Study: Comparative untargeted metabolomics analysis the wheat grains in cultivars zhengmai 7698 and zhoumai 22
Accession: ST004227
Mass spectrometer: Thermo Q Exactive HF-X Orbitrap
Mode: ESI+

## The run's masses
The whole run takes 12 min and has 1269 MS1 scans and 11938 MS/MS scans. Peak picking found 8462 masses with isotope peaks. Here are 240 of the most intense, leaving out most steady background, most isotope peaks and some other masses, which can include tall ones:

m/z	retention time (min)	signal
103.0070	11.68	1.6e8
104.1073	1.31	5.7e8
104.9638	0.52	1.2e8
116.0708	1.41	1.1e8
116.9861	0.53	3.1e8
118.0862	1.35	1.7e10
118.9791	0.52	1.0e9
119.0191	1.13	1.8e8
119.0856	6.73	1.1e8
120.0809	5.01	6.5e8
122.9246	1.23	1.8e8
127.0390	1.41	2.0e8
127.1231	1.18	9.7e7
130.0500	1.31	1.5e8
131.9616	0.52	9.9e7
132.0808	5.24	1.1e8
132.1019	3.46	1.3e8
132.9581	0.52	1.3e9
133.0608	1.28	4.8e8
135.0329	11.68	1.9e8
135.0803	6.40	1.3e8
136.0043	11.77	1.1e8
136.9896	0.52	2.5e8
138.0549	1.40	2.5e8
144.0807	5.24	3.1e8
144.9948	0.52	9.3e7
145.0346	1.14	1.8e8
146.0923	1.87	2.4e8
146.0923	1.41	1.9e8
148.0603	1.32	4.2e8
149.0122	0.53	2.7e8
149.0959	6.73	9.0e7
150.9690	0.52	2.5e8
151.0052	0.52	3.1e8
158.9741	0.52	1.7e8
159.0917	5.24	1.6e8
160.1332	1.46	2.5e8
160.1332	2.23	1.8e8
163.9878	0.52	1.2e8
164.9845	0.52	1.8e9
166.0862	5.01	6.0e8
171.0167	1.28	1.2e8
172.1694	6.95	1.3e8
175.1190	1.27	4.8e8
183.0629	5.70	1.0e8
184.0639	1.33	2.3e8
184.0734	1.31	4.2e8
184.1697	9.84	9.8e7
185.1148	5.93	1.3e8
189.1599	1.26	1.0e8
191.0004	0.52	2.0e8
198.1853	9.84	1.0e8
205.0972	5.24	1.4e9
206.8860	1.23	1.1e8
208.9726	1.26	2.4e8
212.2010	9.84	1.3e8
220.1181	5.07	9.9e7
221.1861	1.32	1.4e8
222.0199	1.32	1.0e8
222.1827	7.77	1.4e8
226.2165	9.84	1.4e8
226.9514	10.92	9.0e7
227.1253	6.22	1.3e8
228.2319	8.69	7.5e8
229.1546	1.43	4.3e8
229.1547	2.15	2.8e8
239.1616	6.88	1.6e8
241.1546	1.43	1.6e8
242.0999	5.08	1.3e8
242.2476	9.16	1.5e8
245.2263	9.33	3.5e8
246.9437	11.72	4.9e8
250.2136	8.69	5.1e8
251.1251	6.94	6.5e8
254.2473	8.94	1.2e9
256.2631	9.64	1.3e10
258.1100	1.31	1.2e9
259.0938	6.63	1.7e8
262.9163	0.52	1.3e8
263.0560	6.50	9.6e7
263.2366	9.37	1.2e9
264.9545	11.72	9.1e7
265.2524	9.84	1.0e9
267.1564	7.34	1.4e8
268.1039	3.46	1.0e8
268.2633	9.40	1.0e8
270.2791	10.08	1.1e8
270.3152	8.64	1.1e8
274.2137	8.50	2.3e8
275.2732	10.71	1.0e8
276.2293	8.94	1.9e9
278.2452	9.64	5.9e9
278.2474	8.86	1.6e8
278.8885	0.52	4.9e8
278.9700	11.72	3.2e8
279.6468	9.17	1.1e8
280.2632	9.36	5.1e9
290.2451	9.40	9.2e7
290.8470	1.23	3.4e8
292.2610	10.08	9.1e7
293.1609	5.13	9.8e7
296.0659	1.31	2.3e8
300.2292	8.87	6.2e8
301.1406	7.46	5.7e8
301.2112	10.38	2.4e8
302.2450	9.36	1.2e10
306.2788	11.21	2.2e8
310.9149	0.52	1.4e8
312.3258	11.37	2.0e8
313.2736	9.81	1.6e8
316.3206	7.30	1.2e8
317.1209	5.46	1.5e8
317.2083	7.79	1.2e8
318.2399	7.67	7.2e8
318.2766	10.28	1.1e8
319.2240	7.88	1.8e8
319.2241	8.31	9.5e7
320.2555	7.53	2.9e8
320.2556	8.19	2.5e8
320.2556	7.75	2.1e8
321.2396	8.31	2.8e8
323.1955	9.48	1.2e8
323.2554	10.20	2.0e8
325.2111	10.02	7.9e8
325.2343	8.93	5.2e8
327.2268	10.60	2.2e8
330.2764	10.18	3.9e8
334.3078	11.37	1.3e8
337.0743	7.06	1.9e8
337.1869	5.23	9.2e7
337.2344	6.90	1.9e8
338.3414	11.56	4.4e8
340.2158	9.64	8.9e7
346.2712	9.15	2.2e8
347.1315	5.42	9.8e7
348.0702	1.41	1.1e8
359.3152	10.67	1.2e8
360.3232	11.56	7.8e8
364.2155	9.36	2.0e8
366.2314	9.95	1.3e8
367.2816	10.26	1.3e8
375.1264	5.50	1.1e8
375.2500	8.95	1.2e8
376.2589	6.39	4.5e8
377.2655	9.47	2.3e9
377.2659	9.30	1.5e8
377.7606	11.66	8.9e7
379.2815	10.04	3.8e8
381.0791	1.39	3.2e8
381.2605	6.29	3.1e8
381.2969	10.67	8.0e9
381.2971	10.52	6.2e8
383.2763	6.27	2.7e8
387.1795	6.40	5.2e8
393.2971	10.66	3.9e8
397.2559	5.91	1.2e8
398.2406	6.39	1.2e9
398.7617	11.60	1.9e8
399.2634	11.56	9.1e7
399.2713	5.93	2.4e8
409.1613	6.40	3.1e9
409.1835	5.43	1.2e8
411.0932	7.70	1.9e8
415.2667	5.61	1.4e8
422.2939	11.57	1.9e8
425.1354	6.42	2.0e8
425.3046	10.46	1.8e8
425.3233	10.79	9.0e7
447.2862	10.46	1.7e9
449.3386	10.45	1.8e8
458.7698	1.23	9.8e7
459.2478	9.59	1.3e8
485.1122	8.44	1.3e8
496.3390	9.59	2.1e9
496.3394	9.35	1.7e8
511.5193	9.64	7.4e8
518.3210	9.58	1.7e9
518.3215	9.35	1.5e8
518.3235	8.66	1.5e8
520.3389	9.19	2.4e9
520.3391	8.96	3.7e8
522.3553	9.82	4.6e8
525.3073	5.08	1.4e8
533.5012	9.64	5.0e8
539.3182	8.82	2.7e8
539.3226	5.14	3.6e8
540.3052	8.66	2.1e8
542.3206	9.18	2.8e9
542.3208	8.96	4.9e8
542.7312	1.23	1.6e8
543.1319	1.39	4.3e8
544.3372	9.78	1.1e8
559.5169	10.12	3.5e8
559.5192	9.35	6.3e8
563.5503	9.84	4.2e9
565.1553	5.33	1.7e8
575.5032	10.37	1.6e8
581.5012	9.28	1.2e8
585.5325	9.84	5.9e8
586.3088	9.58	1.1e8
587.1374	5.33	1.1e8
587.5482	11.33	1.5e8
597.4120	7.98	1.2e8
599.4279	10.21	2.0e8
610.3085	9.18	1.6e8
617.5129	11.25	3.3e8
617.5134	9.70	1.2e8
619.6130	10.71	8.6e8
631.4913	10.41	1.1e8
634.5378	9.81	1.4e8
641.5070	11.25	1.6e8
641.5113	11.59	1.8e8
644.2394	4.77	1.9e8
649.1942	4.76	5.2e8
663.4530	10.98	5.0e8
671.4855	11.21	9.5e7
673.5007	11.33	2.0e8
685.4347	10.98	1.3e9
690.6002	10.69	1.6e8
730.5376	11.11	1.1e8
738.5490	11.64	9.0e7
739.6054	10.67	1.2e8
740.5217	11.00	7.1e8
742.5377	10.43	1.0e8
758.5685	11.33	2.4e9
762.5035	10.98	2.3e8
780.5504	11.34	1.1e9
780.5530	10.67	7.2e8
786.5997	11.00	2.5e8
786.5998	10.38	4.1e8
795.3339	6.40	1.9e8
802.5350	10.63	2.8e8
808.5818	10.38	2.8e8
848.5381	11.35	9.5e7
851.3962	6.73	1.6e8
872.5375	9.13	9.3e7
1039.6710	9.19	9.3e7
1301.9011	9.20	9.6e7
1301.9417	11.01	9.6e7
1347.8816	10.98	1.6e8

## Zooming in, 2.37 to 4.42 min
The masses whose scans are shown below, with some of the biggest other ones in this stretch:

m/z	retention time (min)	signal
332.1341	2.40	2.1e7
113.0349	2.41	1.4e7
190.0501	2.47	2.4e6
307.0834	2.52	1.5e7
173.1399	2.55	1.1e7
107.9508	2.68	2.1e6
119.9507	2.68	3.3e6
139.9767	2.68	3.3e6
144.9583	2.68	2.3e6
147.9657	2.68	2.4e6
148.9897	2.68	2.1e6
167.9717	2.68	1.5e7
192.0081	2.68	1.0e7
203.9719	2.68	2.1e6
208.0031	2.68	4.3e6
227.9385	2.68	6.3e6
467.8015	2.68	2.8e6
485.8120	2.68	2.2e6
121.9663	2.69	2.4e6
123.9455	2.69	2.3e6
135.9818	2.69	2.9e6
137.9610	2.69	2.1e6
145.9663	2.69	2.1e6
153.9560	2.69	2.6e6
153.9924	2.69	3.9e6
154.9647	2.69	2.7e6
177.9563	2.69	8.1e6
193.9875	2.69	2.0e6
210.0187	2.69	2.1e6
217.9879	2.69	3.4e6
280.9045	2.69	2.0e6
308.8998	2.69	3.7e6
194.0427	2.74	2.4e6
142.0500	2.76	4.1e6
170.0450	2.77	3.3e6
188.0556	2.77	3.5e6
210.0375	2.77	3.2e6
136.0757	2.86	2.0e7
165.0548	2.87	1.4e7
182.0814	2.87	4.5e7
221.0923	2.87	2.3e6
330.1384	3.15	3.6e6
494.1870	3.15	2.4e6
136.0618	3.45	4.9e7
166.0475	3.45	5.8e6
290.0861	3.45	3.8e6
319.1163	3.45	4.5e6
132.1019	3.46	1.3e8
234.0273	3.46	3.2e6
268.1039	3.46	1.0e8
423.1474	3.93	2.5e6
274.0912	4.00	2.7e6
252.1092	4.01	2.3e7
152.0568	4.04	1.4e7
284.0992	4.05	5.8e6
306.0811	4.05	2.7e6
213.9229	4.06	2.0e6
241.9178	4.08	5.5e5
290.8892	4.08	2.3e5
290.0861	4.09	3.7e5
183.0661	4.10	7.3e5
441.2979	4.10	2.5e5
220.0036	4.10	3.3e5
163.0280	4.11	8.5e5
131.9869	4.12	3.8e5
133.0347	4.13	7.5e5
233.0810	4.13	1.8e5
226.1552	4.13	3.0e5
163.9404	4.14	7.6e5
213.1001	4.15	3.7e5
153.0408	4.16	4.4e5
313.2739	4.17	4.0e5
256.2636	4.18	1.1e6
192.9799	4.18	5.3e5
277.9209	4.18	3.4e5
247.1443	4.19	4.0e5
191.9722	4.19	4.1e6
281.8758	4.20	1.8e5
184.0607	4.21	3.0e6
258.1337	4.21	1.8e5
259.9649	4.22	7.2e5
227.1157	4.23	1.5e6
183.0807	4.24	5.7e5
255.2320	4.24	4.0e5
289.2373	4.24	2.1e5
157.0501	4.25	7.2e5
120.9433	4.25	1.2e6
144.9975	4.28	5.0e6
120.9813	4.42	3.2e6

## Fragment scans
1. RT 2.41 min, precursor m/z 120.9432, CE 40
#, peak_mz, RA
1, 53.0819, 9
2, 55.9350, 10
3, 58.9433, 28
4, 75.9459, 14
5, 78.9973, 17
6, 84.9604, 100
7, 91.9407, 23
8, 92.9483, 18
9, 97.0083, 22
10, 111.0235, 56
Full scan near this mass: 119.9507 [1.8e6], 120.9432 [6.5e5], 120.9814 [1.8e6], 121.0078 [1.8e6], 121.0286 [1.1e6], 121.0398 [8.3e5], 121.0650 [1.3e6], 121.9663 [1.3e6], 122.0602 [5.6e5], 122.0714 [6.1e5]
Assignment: Likely inorganic or metal-containing ion. The spectrum may be mixed.

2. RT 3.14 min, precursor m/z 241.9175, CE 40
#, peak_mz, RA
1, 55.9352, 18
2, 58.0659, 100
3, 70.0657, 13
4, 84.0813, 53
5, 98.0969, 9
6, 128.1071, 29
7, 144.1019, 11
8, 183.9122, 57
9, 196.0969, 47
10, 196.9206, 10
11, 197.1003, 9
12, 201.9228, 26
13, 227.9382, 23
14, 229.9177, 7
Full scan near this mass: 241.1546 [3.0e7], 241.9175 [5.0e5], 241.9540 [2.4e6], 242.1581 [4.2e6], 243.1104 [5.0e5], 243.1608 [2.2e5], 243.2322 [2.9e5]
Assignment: Reads as iron adduct ion (FeC3H6O7S+). The spectrum may be mixed.

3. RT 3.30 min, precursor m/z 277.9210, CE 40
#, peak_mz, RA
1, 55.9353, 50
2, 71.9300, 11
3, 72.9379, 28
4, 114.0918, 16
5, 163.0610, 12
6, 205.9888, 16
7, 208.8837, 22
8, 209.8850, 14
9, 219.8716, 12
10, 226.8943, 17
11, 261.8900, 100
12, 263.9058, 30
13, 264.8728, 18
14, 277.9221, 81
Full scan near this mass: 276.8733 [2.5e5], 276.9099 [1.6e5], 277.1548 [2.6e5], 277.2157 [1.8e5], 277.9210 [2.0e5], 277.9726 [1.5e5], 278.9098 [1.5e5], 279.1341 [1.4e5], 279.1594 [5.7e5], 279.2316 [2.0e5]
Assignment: Likely inorganic or metal-containing ion. The spectrum may be mixed.

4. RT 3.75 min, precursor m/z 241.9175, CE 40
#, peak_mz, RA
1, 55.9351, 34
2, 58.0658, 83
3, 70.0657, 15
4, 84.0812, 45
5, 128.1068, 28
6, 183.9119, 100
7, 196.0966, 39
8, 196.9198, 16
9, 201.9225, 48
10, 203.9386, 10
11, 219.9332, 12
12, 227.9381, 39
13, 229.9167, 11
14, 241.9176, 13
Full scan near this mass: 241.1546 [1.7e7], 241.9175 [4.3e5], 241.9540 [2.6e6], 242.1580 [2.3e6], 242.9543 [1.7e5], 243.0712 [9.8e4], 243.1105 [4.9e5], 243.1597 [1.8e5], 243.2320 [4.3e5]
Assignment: Reads as iron adduct ion (FeC3H6O7S+). The spectrum may be mixed.

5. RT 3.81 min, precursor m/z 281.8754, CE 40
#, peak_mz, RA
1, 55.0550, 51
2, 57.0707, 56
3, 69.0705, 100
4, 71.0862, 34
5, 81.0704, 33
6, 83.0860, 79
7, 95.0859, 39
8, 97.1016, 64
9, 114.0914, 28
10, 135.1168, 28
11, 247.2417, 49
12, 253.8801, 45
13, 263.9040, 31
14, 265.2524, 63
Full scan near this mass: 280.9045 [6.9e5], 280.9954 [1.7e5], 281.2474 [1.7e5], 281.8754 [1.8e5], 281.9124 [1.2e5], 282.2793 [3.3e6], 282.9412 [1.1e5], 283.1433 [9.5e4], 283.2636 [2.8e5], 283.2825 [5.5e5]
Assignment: Precursor loses CO to 253.8801. Low-mass fragments fit 81.0704 C6H9+, 71.0862 C5H11+, 69.0705 C5H9+, 57.0707 C4H9+, 55.0550 C4H7+. The spectrum may be mixed.

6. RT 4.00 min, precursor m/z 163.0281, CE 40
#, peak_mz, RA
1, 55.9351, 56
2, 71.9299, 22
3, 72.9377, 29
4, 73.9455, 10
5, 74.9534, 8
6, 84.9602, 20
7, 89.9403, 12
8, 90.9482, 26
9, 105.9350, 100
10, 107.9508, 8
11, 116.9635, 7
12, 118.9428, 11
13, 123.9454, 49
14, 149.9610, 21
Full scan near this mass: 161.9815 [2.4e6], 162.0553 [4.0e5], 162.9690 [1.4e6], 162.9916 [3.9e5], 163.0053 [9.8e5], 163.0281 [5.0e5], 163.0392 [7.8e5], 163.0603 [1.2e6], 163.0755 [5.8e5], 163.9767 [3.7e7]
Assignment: Likely inorganic or metal-containing ion. The spectrum may be mixed.

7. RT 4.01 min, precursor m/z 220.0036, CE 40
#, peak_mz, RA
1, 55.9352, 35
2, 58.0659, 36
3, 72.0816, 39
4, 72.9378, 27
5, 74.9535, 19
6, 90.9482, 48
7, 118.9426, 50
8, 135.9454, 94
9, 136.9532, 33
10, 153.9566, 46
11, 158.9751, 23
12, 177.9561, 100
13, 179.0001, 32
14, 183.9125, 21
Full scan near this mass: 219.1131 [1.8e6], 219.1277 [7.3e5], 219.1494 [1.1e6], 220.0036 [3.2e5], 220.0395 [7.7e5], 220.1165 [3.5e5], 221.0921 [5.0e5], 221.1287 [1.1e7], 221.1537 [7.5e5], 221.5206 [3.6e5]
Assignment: Likely inorganic or metal-containing ion. The spectrum may be mixed.

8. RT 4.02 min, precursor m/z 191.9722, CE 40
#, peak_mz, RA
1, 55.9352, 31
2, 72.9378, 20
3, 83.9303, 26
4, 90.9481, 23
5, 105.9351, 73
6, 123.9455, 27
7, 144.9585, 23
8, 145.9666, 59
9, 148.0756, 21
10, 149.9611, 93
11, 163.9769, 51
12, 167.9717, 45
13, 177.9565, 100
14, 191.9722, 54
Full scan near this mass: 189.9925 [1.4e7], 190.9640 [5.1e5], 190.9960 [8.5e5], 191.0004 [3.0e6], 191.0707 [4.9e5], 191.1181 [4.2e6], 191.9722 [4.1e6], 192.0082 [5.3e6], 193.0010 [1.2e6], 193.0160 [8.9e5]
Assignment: Likely inorganic or metal-containing ion. The spectrum may be mixed.

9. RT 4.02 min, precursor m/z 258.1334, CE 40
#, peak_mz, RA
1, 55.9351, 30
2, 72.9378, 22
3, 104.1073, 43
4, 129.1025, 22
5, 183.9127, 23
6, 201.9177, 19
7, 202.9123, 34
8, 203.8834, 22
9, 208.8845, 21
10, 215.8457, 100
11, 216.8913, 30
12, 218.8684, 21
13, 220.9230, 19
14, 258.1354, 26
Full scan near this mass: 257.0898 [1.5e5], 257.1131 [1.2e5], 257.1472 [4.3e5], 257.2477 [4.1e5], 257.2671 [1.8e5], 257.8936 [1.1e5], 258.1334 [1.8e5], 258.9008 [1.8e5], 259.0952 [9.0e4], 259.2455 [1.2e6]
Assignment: Composition C12H20NO5+; not identified further. This ion alone may not settle the call. Some main peaks are unassigned, so the spectrum may be mixed. The spectrum may be mixed.

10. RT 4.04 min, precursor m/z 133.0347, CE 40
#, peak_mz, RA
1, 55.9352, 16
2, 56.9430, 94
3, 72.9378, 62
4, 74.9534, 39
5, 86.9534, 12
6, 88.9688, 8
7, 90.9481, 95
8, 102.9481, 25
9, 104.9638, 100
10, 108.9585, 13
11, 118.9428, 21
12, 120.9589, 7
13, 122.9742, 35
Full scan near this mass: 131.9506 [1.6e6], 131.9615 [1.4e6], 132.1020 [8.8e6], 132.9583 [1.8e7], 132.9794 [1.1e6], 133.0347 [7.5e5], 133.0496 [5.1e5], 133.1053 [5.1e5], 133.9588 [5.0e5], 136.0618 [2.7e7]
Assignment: Likely inorganic or metal-containing ion. The spectrum may be mixed.

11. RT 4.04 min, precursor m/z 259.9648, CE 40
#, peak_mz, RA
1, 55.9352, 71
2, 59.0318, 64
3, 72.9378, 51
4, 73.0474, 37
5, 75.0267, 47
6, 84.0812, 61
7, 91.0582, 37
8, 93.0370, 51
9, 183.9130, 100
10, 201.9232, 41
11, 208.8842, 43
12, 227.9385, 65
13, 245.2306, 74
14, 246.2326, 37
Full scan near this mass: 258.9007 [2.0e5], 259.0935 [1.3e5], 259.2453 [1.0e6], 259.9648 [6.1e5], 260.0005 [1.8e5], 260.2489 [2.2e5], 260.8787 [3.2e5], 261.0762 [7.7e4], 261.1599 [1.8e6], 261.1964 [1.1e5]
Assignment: Reads as iron adduct ion (FeC4H12O7S+). The spectrum may be mixed.

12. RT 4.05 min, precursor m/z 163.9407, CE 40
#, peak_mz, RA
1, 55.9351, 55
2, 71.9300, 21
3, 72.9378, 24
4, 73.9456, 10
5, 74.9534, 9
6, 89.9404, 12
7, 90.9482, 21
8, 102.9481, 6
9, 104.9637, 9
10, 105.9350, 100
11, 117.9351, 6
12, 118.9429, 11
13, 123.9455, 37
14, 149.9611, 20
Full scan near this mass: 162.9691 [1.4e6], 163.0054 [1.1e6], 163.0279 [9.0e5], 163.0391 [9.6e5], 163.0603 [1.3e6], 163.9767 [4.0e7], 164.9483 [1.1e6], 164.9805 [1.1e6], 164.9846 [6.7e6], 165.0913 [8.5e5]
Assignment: Likely inorganic or metal-containing ion. The spectrum may be mixed.

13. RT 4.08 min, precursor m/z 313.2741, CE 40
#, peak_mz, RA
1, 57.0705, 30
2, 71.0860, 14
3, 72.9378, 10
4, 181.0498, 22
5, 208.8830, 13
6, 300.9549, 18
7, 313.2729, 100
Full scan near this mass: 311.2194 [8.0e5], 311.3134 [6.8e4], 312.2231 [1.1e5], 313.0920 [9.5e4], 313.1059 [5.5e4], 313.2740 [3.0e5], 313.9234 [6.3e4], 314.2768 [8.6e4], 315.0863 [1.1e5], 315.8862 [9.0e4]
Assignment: Ion formula probably C19H37O3+.

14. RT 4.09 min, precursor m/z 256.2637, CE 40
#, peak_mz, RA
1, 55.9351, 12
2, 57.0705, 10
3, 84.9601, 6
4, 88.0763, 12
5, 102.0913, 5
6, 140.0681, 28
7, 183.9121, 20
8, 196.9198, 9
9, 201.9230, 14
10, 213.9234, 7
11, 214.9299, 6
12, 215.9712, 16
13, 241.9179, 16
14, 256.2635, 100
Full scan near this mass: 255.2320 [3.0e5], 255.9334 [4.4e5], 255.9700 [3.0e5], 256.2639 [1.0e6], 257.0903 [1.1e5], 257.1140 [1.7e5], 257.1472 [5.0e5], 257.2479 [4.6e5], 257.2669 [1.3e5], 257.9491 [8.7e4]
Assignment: Ion C16H34NO+, likely [M+H]+ of C16H33NO; structure open.

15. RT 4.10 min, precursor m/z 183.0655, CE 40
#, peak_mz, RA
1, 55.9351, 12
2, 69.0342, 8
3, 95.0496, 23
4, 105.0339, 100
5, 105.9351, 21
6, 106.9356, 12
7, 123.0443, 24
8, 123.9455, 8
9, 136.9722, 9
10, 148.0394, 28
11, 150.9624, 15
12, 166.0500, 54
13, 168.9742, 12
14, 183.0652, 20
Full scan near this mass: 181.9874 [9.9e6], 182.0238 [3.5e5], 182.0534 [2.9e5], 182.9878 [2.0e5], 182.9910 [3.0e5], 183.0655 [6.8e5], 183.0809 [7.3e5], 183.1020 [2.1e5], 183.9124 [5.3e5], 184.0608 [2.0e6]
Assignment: Composition C9H11O4+; not identified further. The spectrum may be mixed.

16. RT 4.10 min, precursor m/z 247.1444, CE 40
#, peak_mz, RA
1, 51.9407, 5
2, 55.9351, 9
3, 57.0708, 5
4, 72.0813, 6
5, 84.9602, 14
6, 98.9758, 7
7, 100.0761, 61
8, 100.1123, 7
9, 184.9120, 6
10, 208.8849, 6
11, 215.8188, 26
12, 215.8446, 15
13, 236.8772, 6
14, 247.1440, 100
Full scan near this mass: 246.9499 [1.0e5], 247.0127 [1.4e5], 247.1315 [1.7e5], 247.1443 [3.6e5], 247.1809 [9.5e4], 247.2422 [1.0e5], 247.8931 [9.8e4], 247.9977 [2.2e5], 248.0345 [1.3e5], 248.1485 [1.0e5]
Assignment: Low-mass fragments fit 100.1123 C6H14N+, 100.0761 C5H10NO+, 72.0813 C4H10N+, 57.0708 C4H9+. The spectrum may be mixed.

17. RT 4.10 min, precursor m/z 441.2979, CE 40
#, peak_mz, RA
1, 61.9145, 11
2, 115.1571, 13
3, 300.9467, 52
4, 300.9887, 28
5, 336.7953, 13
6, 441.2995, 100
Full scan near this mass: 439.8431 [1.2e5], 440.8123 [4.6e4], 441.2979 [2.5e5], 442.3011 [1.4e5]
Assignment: Ion formula probably C26H42NaO4+. This ion alone may not settle the call. Some main peaks are unassigned, so the spectrum may be mixed.

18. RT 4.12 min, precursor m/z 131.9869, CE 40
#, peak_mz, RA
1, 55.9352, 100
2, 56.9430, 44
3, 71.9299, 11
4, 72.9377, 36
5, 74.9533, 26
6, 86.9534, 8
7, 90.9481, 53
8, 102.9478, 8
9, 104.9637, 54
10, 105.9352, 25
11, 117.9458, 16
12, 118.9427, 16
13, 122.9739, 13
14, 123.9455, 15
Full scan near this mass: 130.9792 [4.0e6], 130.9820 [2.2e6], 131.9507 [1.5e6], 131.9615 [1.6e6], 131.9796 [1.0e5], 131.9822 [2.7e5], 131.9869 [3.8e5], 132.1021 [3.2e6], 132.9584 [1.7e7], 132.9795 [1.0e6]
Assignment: Likely inorganic or metal-containing ion. The spectrum may be mixed.

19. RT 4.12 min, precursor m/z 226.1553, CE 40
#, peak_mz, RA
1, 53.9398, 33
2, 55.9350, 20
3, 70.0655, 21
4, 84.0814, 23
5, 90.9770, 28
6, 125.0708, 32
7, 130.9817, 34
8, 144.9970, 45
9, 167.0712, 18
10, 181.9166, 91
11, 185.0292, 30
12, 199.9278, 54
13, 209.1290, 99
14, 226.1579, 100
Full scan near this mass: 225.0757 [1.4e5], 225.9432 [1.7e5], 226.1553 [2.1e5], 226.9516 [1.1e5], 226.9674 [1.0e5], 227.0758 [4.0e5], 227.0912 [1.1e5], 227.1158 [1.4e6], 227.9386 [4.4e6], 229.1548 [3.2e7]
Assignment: Precursor loses NH3 to 209.1290. Low-mass fragments fit 84.0814 C5H10N+, 70.0655 C4H8N+. Often a marker: 84.0814 (lysine or pipecolate immonium), 70.0655 (proline immonium); isomers are possible. The spectrum may be mixed.

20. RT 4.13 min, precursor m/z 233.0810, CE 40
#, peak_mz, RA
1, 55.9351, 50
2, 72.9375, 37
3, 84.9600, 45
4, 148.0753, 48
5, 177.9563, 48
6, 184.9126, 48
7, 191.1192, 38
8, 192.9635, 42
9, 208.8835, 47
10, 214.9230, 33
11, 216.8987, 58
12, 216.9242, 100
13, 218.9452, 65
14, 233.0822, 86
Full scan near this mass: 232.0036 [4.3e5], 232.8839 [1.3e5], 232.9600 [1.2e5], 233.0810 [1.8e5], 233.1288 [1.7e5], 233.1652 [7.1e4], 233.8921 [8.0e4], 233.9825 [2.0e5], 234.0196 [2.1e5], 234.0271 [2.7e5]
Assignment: Not annotated. The spectrum may be mixed.

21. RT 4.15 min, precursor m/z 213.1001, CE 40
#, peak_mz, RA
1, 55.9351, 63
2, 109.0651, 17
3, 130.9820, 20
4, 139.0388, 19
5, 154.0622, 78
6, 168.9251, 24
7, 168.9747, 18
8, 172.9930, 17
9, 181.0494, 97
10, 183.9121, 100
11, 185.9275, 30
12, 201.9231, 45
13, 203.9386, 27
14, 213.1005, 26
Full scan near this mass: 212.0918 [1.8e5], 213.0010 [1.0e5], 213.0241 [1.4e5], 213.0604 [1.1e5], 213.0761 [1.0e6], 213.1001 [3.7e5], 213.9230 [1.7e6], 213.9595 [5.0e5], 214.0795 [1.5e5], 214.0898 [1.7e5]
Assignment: Low-mass fragments fit 109.0651 C7H9O+. The spectrum may be mixed.

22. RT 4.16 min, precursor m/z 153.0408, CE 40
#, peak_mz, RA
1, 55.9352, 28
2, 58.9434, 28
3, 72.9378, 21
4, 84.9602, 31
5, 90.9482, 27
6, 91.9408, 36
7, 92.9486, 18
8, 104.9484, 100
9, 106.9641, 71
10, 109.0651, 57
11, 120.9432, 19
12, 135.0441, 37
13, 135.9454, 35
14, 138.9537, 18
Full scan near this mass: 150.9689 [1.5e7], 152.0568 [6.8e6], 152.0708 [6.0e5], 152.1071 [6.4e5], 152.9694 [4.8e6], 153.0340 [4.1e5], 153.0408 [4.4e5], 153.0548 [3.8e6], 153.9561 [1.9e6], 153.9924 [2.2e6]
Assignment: Ion formula probably C5H5N4O2+. May be an in-source fragment. Some main peaks are unassigned, so the spectrum may be mixed. The spectrum may be mixed.

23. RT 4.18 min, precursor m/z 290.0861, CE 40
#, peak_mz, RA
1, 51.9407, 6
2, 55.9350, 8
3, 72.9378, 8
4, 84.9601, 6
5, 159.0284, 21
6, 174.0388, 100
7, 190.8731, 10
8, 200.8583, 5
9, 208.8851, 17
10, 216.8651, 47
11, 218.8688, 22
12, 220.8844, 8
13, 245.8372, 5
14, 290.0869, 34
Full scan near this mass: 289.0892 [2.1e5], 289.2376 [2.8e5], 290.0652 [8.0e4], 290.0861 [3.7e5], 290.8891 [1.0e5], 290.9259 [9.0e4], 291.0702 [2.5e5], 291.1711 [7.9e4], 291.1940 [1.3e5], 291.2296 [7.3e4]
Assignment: Ion C10H13N5NaO4+, likely [M+Na]+ of C10H13N5O4; structure open.
Fragment ions:
  m/z 159.0284 C5H4N4NaO+
  m/z 174.0388 C5H5N5NaO+
  m/z 290.0869 precursor
Ranked candidates for C10H13N5O4 [M+Na]+:
  Nn1cnc2c(ncn2C2CC(O)C(CO)O2)c1=O 0.24
  2'-Deoxyguanosine, N=c1nc(O)c2ncn(C3CC(O)C(CO)O3)c2[nH]1 0.03
  none of these 0.73

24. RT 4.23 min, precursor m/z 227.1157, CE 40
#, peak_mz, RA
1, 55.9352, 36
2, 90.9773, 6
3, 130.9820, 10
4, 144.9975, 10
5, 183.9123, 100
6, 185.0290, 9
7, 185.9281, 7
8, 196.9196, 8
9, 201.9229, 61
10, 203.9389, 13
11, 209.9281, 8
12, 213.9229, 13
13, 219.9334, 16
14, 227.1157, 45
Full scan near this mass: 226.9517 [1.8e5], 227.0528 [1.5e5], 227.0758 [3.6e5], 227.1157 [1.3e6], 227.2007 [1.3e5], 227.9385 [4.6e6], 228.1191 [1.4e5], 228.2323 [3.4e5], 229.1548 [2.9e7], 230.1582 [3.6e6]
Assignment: Composition C12H16N2NaO+; not identified further. This ion alone may not settle the call. Some main peaks are unassigned, so the spectrum may be mixed.

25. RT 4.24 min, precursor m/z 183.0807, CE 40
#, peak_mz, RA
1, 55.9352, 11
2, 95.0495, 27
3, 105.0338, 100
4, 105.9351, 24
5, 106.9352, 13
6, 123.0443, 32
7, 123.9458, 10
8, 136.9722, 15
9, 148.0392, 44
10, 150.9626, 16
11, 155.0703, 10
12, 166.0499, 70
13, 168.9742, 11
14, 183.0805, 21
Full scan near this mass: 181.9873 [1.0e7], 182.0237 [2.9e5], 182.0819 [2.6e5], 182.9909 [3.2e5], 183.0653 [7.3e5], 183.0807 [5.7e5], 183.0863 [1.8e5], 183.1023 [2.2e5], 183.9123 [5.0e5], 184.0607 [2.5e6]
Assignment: Ion formula probably C13H11O+. The call may need more than this one scan. Some main peaks are unassigned, so the spectrum may be mixed. The spectrum may be mixed.

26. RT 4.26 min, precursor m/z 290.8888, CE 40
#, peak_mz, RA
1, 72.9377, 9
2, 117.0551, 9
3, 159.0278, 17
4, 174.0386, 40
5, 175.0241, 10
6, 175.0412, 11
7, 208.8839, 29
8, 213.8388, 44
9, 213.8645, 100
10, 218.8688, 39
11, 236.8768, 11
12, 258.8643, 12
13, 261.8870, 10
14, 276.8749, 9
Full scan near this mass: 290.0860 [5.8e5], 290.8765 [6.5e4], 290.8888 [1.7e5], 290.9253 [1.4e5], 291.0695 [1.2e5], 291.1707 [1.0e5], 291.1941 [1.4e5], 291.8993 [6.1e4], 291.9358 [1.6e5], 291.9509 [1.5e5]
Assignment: Likely inorganic or metal-containing ion. The spectrum may be mixed.

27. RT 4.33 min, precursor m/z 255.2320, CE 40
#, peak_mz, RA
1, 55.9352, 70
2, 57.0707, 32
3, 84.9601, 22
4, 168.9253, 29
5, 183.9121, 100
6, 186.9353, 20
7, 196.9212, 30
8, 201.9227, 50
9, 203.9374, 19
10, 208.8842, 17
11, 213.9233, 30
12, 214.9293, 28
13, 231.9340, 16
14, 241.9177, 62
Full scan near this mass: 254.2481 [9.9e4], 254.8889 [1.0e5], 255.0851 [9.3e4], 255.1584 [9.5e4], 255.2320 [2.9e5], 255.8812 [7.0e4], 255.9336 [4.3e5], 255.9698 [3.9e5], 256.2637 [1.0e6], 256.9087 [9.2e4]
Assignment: Ion formula probably C16H31O2+. The call may need more than this one scan. Some main peaks are unassigned, so the spectrum may be mixed. The spectrum may be mixed.

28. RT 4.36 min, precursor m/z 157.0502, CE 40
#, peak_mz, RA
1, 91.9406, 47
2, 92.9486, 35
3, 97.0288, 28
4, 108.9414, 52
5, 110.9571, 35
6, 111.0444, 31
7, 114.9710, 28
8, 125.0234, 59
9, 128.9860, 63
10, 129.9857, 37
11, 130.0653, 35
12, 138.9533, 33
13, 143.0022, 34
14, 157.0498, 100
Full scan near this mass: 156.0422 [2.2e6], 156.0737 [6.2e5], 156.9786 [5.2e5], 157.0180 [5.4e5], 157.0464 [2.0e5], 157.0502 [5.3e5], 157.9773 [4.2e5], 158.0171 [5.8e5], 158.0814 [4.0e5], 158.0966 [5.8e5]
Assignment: Precursor loses CH4O to 125.0234, CH2O2 to 111.0444, C2H4O2 to 97.0288. Low-mass fragments fit 111.0444 C6H7O2+, 97.0288 C5H5O2+. The spectrum may be mixed.

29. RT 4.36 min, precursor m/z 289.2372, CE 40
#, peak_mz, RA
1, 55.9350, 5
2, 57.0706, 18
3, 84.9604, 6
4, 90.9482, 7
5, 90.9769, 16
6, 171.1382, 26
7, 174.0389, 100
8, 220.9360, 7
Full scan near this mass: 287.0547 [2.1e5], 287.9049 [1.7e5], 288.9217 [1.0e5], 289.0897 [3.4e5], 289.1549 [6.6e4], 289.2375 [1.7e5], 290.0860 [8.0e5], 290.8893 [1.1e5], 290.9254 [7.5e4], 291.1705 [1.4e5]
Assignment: Ion C16H33O4+, likely [M+H]+ of C16H32O4; structure open. Some main peaks are unassigned, so the spectrum may be mixed. The spectrum may be mixed.

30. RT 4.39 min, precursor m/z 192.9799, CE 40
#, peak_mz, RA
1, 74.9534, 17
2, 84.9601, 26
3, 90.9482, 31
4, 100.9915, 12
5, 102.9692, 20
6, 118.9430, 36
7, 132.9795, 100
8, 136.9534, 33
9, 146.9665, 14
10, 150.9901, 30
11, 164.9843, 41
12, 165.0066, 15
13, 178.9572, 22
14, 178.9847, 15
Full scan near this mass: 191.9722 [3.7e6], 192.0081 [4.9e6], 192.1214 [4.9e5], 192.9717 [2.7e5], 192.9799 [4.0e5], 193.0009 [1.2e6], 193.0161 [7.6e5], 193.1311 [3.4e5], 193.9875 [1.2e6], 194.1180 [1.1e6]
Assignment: Likely inorganic or metal-containing ion. The spectrum may be mixed.

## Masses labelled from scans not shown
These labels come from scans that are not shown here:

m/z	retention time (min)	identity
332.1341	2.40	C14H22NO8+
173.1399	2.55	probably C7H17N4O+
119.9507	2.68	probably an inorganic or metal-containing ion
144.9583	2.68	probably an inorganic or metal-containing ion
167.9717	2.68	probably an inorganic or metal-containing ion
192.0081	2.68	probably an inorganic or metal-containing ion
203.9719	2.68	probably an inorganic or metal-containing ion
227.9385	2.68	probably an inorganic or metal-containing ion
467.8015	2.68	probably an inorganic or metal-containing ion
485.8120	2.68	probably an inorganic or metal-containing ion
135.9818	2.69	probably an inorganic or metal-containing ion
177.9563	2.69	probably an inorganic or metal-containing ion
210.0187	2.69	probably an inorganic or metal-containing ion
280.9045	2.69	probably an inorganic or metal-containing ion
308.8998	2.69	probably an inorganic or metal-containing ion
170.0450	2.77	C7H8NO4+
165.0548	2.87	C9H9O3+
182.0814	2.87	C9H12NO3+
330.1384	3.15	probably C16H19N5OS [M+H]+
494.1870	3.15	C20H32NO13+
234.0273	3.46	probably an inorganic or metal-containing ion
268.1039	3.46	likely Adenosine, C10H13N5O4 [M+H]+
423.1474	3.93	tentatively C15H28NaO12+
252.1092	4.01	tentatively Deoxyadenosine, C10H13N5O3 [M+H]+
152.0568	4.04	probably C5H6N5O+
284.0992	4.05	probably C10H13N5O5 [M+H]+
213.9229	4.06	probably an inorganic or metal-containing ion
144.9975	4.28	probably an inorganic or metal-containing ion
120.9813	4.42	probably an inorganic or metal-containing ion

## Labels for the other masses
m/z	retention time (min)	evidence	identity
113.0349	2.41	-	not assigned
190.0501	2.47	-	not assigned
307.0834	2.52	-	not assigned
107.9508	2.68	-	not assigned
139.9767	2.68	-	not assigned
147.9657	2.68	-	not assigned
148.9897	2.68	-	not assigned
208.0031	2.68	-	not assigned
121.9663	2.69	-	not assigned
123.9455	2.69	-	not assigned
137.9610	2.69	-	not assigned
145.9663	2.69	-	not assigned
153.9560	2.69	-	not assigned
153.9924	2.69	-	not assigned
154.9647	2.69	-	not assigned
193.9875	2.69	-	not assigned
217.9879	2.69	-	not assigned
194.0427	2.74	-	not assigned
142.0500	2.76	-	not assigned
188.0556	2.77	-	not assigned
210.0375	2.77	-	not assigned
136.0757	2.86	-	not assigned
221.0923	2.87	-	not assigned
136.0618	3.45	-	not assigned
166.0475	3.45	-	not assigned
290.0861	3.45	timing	probably [M+Na]+ of the molecule that gives 268.1039 (likely Adenosine)
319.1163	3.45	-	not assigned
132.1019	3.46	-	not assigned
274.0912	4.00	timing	probably [M+Na]+ of the molecule that gives 252.1092 (tentatively Deoxyadenosine)
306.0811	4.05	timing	probably [M+Na]+ of the molecule that gives 284.0992 (C10H13N5O5)
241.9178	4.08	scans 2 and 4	probably an iron adduct ion
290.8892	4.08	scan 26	probably an inorganic or metal-containing ion
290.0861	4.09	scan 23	probably C10H13N5O4 [M+Na]+
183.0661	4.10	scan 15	probably C9H11O4+ (the spectrum may be mixed)
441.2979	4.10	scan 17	tentatively C26H42NaO4+ (the spectrum may be mixed)
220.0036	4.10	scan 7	probably an inorganic or metal-containing ion
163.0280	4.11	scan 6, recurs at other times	probably an inorganic or metal-containing ion (perhaps background, or a peak's tail)
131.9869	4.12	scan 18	probably an inorganic or metal-containing ion
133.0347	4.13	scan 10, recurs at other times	probably an inorganic or metal-containing ion (perhaps background, or a peak's tail)
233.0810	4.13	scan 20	not assigned
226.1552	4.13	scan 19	not assigned
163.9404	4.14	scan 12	probably an inorganic or metal-containing ion
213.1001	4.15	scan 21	not assigned
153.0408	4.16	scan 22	tentatively C5H5N4O2+ (the spectrum may be mixed)
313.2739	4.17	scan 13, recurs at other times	tentatively C19H37O3+ (perhaps background, or a peak's tail)
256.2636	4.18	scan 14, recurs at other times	probably C16H33NO [M+H]+ (perhaps background, or a peak's tail)
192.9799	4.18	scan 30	probably an inorganic or metal-containing ion
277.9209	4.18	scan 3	probably an inorganic or metal-containing ion
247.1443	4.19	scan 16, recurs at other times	not assigned (perhaps background, or a peak's tail)
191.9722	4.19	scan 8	probably an inorganic or metal-containing ion
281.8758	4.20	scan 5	not assigned
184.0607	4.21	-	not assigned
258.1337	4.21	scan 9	probably C12H20NO5+ (the spectrum may be mixed)
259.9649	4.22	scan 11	probably an iron adduct ion
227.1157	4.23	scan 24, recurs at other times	probably C12H16N2NaO+ (the spectrum may be mixed) (perhaps background, or a peak's tail)
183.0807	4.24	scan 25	tentatively C13H11O+ (the spectrum may be mixed)
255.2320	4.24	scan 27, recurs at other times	tentatively C16H31O2+ (the spectrum may be mixed) (perhaps background, or a peak's tail)
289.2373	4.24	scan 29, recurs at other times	probably C16H32O4 [M+H]+ (the spectrum may be mixed) (perhaps background, or a peak's tail)
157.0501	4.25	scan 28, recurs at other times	not assigned (perhaps background, or a peak's tail)
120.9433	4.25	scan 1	probably an inorganic or metal-containing ion

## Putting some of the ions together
- At 3.46 min, 2 masses probably come from one molecule, likely Adenosine (C10H13N5O4): 268.1039 [M+H]+ and 290.0861 [M+Na]+.
- At 4.01 min, 2 masses probably come from one molecule, tentatively Deoxyadenosine (C10H13N5O3): 252.1092 [M+H]+ and 274.0912 [M+Na]+.
- At 4.05 min, 2 masses probably come from one molecule, C10H13N5O5: 284.0992 [M+H]+ and 306.0811 [M+Na]+.